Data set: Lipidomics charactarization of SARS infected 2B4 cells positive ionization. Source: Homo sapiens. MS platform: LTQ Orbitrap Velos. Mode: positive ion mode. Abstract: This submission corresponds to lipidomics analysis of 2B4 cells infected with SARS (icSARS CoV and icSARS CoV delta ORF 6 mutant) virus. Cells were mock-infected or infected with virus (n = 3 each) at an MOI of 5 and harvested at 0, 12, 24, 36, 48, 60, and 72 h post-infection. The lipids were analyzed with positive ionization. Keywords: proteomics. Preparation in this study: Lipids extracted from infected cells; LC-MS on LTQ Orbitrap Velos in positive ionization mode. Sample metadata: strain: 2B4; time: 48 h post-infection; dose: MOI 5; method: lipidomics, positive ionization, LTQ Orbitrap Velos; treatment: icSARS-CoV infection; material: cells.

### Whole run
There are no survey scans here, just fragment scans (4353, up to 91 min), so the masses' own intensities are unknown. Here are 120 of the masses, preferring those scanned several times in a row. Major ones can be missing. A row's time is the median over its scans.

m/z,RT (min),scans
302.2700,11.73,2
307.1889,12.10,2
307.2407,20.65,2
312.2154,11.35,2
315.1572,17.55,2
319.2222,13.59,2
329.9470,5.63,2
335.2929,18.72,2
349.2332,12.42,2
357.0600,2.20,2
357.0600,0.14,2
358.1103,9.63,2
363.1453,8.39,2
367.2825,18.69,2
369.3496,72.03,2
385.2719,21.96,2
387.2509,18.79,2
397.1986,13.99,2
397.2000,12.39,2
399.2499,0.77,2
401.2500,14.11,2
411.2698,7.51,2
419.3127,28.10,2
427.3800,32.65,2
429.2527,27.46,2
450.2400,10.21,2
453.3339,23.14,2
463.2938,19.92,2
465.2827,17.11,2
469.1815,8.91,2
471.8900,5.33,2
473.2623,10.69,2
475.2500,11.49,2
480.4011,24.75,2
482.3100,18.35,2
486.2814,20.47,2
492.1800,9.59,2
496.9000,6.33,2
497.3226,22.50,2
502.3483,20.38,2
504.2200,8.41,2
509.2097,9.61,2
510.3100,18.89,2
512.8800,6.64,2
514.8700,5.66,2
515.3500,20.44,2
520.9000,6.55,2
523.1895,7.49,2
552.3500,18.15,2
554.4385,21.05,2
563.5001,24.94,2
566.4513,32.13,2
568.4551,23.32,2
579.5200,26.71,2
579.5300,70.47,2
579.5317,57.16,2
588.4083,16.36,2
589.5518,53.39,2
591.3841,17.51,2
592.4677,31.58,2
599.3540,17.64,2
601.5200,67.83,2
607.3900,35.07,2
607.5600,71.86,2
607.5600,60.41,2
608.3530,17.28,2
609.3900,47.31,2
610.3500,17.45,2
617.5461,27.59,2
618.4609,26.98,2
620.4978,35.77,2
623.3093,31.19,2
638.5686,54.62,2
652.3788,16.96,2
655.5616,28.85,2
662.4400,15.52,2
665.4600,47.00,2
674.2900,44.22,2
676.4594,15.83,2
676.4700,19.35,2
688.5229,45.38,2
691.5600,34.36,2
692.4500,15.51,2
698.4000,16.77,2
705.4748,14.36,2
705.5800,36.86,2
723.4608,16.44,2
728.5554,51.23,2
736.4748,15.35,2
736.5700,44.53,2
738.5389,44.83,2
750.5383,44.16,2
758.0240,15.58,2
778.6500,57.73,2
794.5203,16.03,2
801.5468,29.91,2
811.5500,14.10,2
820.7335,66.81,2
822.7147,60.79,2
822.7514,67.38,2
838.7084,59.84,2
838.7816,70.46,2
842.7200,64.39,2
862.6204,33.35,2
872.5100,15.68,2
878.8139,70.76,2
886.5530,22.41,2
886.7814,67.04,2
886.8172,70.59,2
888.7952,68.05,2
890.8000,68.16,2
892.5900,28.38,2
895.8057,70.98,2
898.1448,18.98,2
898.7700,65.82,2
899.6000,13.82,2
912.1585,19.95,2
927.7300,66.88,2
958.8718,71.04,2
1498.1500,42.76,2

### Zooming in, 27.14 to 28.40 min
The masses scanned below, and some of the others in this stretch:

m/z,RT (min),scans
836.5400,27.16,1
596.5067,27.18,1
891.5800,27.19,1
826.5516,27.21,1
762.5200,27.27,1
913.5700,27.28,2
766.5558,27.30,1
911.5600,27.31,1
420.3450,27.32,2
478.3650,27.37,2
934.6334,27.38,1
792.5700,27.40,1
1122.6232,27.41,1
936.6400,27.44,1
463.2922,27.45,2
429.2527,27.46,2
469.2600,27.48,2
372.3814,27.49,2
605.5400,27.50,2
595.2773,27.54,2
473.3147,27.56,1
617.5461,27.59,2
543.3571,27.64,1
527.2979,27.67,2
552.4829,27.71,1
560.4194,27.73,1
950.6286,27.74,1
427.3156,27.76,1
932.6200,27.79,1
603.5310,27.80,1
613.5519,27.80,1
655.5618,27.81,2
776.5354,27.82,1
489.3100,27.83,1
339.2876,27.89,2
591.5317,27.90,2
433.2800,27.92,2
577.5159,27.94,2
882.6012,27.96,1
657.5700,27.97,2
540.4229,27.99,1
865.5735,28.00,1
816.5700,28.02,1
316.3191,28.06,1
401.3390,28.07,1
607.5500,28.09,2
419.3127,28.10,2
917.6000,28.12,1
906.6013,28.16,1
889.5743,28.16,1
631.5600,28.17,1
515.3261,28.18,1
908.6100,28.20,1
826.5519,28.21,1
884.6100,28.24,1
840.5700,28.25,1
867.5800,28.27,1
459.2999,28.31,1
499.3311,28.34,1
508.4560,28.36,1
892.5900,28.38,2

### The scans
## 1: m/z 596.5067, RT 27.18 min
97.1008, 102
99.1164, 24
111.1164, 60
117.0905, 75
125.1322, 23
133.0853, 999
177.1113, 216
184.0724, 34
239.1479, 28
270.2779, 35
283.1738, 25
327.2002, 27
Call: Assigned ions: 117.0905 C6H13O2+, 111.1164 C8H15+, 97.1008 C7H13+. Tentatively CCCCCCCCCCCCCCCCCCOCCOCCOCCOCCOCCOCCOCCO or a related isomer (C32H66O8, [M+NH4]+). Confidence 0.68. Class: Organooxygen compounds.

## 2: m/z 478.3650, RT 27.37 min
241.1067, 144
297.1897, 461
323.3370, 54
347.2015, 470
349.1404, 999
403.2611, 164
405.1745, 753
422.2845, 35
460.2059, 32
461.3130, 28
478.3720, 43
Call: Ion formula C32H48NO2+; adduct and structure open. A better scan would help confirm this. Much of the strong signal is not assigned to this ion.

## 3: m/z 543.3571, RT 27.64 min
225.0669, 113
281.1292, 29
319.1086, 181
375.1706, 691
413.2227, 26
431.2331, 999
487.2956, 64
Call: Fragment formulas: 431.2331 C25H36O4P+, 375.1706 C21H28O4P+, 319.1086 C17H20O4P+. Likely formula C33H51O4P ([M+H]+, ion C33H52O4P+). Confidence 0.87.

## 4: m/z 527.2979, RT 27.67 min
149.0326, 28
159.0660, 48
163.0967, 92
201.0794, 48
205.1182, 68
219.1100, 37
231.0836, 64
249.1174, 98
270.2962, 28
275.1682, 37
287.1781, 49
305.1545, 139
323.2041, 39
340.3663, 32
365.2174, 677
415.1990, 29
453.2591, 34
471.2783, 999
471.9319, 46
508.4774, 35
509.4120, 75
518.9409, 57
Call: Best ion formula, uncertain: C31H43O7+. A better scan would help confirm this.

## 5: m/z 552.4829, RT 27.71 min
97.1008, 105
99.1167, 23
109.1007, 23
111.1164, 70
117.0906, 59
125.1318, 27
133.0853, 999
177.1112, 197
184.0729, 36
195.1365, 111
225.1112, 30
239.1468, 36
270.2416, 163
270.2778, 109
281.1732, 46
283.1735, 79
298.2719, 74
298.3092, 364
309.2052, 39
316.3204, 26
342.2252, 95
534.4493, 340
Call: By mass alone: 133.0853 C6H13O3+, 117.0906 C6H13O2+, 111.1164 C8H15+, 97.1008 C7H13+. Often a marker: 133.0853 (polyethylene glycol unit); isomers are possible.

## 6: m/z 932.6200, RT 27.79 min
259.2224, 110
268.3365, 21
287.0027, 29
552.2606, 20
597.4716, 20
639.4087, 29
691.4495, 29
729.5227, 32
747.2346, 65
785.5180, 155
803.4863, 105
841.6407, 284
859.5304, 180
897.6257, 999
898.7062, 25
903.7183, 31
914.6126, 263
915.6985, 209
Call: Losses from the precursor: H2O to 914.6126. Best ion formula, uncertain: C49H91NO13P+. A better scan would help confirm this.

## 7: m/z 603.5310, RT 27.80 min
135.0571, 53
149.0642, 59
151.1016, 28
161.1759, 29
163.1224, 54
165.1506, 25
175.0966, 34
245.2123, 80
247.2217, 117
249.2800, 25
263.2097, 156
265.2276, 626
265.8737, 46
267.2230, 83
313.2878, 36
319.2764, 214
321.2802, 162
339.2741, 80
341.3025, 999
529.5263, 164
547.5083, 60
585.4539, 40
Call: Assigned ions: 547.5083 C36H67O3+, 341.3025 C21H41O3+. Best ion formula, uncertain: C39H71O4+.

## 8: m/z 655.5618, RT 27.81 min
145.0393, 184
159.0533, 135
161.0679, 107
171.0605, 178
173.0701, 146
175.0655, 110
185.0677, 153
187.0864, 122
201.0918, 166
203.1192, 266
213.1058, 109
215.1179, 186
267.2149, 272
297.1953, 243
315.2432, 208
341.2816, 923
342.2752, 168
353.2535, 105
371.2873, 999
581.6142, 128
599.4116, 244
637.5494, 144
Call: Ion formula C43H75O4+; adduct and structure open. A better scan would help confirm this. Much of the strong signal is not assigned to this ion.

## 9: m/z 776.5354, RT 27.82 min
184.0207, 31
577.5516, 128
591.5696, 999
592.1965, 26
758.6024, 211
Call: Best ion formula, uncertain: C41H79NO10P+. A better scan would help confirm this. Confidence 0.71.

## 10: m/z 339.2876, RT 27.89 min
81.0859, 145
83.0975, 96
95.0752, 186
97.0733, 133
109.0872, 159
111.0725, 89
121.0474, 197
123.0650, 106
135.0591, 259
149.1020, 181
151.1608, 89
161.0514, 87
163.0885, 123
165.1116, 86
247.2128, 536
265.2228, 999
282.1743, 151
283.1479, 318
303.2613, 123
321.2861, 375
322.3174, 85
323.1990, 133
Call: Ion formula C21H39O3+; adduct and structure open. A better scan would help confirm this. Much of the strong signal is not assigned to this ion.

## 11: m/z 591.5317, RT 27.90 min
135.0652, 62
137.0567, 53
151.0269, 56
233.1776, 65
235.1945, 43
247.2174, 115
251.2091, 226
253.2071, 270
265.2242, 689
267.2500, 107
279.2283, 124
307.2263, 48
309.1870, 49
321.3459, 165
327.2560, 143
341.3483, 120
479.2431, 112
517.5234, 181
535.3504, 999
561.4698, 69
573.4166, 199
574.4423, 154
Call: Ion formula C38H71O4+; adduct and structure open. A better scan would help confirm this. Much of the strong signal is not assigned to this ion.

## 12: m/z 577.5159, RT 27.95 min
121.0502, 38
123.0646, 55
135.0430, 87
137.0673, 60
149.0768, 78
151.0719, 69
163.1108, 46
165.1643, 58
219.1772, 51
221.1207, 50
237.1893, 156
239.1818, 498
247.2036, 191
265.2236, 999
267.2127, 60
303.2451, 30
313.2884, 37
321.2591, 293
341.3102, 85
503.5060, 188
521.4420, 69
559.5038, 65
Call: Best ion formula, uncertain: C37H69O4+. A better scan would help confirm this.

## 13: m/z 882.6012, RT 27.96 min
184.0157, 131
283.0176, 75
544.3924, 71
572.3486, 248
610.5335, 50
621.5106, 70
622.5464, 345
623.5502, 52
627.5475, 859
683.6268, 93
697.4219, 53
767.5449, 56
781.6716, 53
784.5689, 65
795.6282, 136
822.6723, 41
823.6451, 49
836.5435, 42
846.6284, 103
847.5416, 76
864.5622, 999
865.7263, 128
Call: Best ion formula, uncertain: C45H89NO13P+. This ion alone may not settle the call.

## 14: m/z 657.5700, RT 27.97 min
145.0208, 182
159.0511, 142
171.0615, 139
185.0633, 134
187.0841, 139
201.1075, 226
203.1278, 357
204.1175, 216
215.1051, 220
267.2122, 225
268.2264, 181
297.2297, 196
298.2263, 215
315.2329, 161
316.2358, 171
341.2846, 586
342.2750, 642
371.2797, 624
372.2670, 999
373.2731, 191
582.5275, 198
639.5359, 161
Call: Best ion formula, uncertain: C43H75O4+. The selected precursor is its M+2 isotope peak.

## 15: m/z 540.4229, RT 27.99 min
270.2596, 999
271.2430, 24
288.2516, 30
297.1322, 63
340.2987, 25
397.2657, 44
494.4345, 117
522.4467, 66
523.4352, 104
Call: Best ion formula, uncertain: C31H58NO6+. A better scan would help confirm this. Much of the strong signal is not assigned to this ion.

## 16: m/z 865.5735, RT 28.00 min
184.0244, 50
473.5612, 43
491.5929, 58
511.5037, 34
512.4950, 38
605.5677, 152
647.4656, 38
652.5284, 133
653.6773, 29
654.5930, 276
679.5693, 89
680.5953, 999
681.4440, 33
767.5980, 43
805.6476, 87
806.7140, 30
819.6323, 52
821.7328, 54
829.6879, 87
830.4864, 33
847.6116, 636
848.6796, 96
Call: Best ion formula, uncertain: C45H86O13P+. This ion alone may not settle the call.

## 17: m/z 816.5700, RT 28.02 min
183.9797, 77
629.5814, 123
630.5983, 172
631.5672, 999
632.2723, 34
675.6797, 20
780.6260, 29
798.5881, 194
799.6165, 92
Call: Fragment formulas: 630.5983 C38H80NO5+, 629.5814 C42H77O3+. PS 38:2, C44H82NO10P, [M+H]+; phosphatidylserine by its class-specific fragments.

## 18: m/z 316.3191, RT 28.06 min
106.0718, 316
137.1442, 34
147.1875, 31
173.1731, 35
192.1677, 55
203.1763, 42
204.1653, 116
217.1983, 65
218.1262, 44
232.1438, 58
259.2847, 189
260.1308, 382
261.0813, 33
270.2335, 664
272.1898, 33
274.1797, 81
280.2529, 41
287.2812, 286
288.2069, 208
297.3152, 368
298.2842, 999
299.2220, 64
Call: Best ion formula, uncertain: C19H42NO2+.

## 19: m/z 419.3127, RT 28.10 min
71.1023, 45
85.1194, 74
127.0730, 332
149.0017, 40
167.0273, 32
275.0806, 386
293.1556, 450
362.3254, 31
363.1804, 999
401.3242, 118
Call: Ion formula C26H43O4+; adduct and structure open. A better scan would help confirm this. Much of the strong signal is not assigned to this ion.

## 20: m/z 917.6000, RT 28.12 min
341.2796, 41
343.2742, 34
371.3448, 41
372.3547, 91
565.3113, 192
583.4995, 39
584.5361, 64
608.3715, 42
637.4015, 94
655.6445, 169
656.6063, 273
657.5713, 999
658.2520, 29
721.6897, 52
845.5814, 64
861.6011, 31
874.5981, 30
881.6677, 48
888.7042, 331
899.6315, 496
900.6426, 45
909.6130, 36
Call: A weak lead: PI 40:4, C49H87O13P, [M+H]+. The selected precursor is its M+2 isotope peak. Confidence 0.56.

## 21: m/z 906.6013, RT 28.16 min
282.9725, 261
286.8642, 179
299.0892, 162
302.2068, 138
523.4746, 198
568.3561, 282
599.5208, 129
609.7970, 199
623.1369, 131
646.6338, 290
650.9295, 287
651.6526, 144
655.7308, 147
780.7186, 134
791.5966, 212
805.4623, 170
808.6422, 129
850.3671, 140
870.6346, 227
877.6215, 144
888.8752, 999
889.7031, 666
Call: Best ion formula, uncertain: C47H89NO13P+. This ion alone may not settle the call. Much of the strong signal is not assigned to this ion.

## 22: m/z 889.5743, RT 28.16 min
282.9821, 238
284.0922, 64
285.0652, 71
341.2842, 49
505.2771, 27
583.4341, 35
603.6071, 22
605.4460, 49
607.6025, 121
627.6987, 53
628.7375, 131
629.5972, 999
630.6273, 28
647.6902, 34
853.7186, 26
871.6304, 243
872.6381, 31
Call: A weak lead: PI 38:3, C47H85O13P, [M+H]+. A better scan would help confirm this. Confidence 0.69.

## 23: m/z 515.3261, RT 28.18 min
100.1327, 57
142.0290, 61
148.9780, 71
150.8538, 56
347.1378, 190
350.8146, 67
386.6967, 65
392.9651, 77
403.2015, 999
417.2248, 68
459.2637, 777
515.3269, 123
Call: Losses from the precursor: C4H8 to 459.2637. Fragment formulas: 459.2637 C27H40O4P+, 403.2015 C23H32O4P+, 347.1378 C19H24O4P+. Likely formula C31H47O4P ([M+H]+, ion C31H48O4P+). Confidence 0.83.

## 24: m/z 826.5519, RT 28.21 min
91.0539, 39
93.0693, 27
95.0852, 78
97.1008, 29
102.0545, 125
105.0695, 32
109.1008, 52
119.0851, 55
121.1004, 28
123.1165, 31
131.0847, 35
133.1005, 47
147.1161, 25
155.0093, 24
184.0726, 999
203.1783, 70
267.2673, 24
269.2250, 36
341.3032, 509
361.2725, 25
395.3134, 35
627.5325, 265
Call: Likely formula C45H80NO10P ([M+H]+, ion C45H81NO10P+). Confidence 0.89. Class: Glycerophospholipids. A better scan would help confirm this.
Possible structures for C45H80NO10P [M+H]+ (probability): CCCCCC=CCC=CCC=CCC=CCCCC(=O)OC(COC(=O)CCCCCCCCCCCCCCCCC)COP(=O)(O)OCCNCC(=O)O (20%); something else (80%)

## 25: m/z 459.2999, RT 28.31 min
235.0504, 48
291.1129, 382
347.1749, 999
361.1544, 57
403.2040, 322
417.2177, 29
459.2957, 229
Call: Fragments: 347.1749 C20H28O3P+, 291.1129 C16H20O3P+. Likely formula C28H43O3P ([M+H]+, ion C28H44O3P+). Confidence 0.80. Class: Benzene and substituted derivatives.
Possible structures for C28H43O3P [M+H]+ (probability): bis(2,4-ditert-butylphenyl) hydrogen phosphite, CC(C)(C)c1ccc(OP(O)Oc2ccc(C(C)(C)C)cc2C(C)(C)C)c(C(C)(C)C)c1 (24%); CC(C)(C)CC(C)(C)c1ccc(OP(O)Oc2ccc(C(C)(C)CC(C)(C)C)cc2)cc1 (5%); bis(3,4-ditert-butylphenyl) hydrogen phosphite, CC(C)(C)c1ccc(OP(O)Oc2ccc(C(C)(C)C)c(C(C)(C)C)c2)cc1C(C)(C)C (5%); bis(4-tert-butylphenyl) 2-ethylhexyl phosphite, CCCCC(CC)COP(Oc1ccc(C(C)(C)C)cc1)Oc1ccc(C(C)(C)C)cc1 (4%); bis(2,6-ditert-butylphenyl) hydrogen phosphite, CC(C)(C)c1cccc(C(C)(C)C)c1OP(O)Oc1c(C(C)(C)C)cccc1C(C)(C)C (4%); something else (58%)

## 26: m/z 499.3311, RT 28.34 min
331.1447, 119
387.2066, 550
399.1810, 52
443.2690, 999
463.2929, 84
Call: Losses from the precursor: C4H8 to 443.2690. Formula candidates: C31H48O3P+, score 0.10.

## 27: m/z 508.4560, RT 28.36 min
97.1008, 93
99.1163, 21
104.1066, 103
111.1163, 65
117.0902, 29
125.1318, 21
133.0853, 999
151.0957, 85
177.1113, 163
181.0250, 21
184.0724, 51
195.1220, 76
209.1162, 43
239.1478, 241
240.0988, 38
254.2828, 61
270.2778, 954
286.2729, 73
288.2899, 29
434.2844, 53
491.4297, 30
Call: By mass alone: 133.0853 C6H13O3+, 111.1163 C8H15+, 104.1066 C5H14NO+, 97.1008 C7H13+. Often a marker: 133.0853 (polyethylene glycol unit); isomers are possible.

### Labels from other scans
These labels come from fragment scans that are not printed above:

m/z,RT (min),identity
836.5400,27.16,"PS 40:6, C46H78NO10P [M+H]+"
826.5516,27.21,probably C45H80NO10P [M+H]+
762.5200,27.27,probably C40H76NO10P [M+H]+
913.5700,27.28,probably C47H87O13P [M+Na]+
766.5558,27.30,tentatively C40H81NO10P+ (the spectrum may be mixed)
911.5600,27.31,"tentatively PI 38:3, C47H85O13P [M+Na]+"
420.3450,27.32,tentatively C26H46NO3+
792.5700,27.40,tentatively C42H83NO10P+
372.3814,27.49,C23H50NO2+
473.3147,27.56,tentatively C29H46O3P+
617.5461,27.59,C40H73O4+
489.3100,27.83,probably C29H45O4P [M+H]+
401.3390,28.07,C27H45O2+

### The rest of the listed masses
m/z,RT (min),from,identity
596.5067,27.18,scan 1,"tentatively CCCCCCCCCCCCCCCCCCOCCOCCOCCOCCOCCOCCOCCO or an isomer, C32H66O8 [M+NH4]+, usually a lab contaminant"
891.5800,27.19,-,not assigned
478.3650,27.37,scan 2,probably C32H48NO2+ (the spectrum may be mixed)
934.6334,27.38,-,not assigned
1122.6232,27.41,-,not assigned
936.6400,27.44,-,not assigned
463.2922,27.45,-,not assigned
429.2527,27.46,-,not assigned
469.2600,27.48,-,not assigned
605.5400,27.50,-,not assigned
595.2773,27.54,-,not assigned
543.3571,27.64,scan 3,probably C33H51O4P [M+H]+
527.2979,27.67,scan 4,tentatively C31H43O7+
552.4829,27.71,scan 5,not assigned
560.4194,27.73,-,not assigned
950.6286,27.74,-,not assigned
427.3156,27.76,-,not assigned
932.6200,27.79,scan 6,tentatively C49H91NO13P+
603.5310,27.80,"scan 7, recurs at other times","tentatively C39H71O4+ (perhaps background, or a peak's tail)"
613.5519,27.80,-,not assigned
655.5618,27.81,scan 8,probably C43H75O4+ (the spectrum may be mixed)
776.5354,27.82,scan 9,tentatively C41H79NO10P+
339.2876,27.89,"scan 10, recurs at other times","probably C21H39O3+ (the spectrum may be mixed) (perhaps background, or a peak's tail)"
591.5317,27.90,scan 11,probably C38H71O4+ (the spectrum may be mixed)
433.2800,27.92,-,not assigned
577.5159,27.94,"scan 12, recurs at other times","tentatively C37H69O4+ (perhaps background, or a peak's tail)"
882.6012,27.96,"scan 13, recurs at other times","tentatively C45H89NO13P+ (perhaps background, or a peak's tail)"
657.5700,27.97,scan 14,perhaps an isotope peak of C43H75O4+
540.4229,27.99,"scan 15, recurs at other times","tentatively C31H58NO6+ (the spectrum may be mixed) (perhaps background, or a peak's tail)"
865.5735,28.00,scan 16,tentatively C45H86O13P+
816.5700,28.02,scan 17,"PS 38:2, C44H82NO10P [M+H]+"
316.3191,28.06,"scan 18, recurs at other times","tentatively C19H42NO2+ (perhaps background, or a peak's tail)"
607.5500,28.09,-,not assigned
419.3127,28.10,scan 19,probably C26H43O4+ (the spectrum may be mixed)
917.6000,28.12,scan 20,perhaps an isotope peak of C49H88O13P+
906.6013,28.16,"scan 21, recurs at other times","tentatively C47H89NO13P+ (the spectrum may be mixed) (perhaps background, or a peak's tail)"
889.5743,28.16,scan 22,"tentatively PI 38:3, C47H85O13P [M+H]+"
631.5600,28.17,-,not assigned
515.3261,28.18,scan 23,probably C31H47O4P [M+H]+
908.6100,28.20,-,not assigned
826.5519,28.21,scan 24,probably C45H80NO10P [M+H]+
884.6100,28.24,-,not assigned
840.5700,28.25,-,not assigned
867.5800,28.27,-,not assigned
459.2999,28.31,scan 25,probably C28H43O3P [M+H]+
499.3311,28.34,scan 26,not assigned
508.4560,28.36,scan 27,not assigned
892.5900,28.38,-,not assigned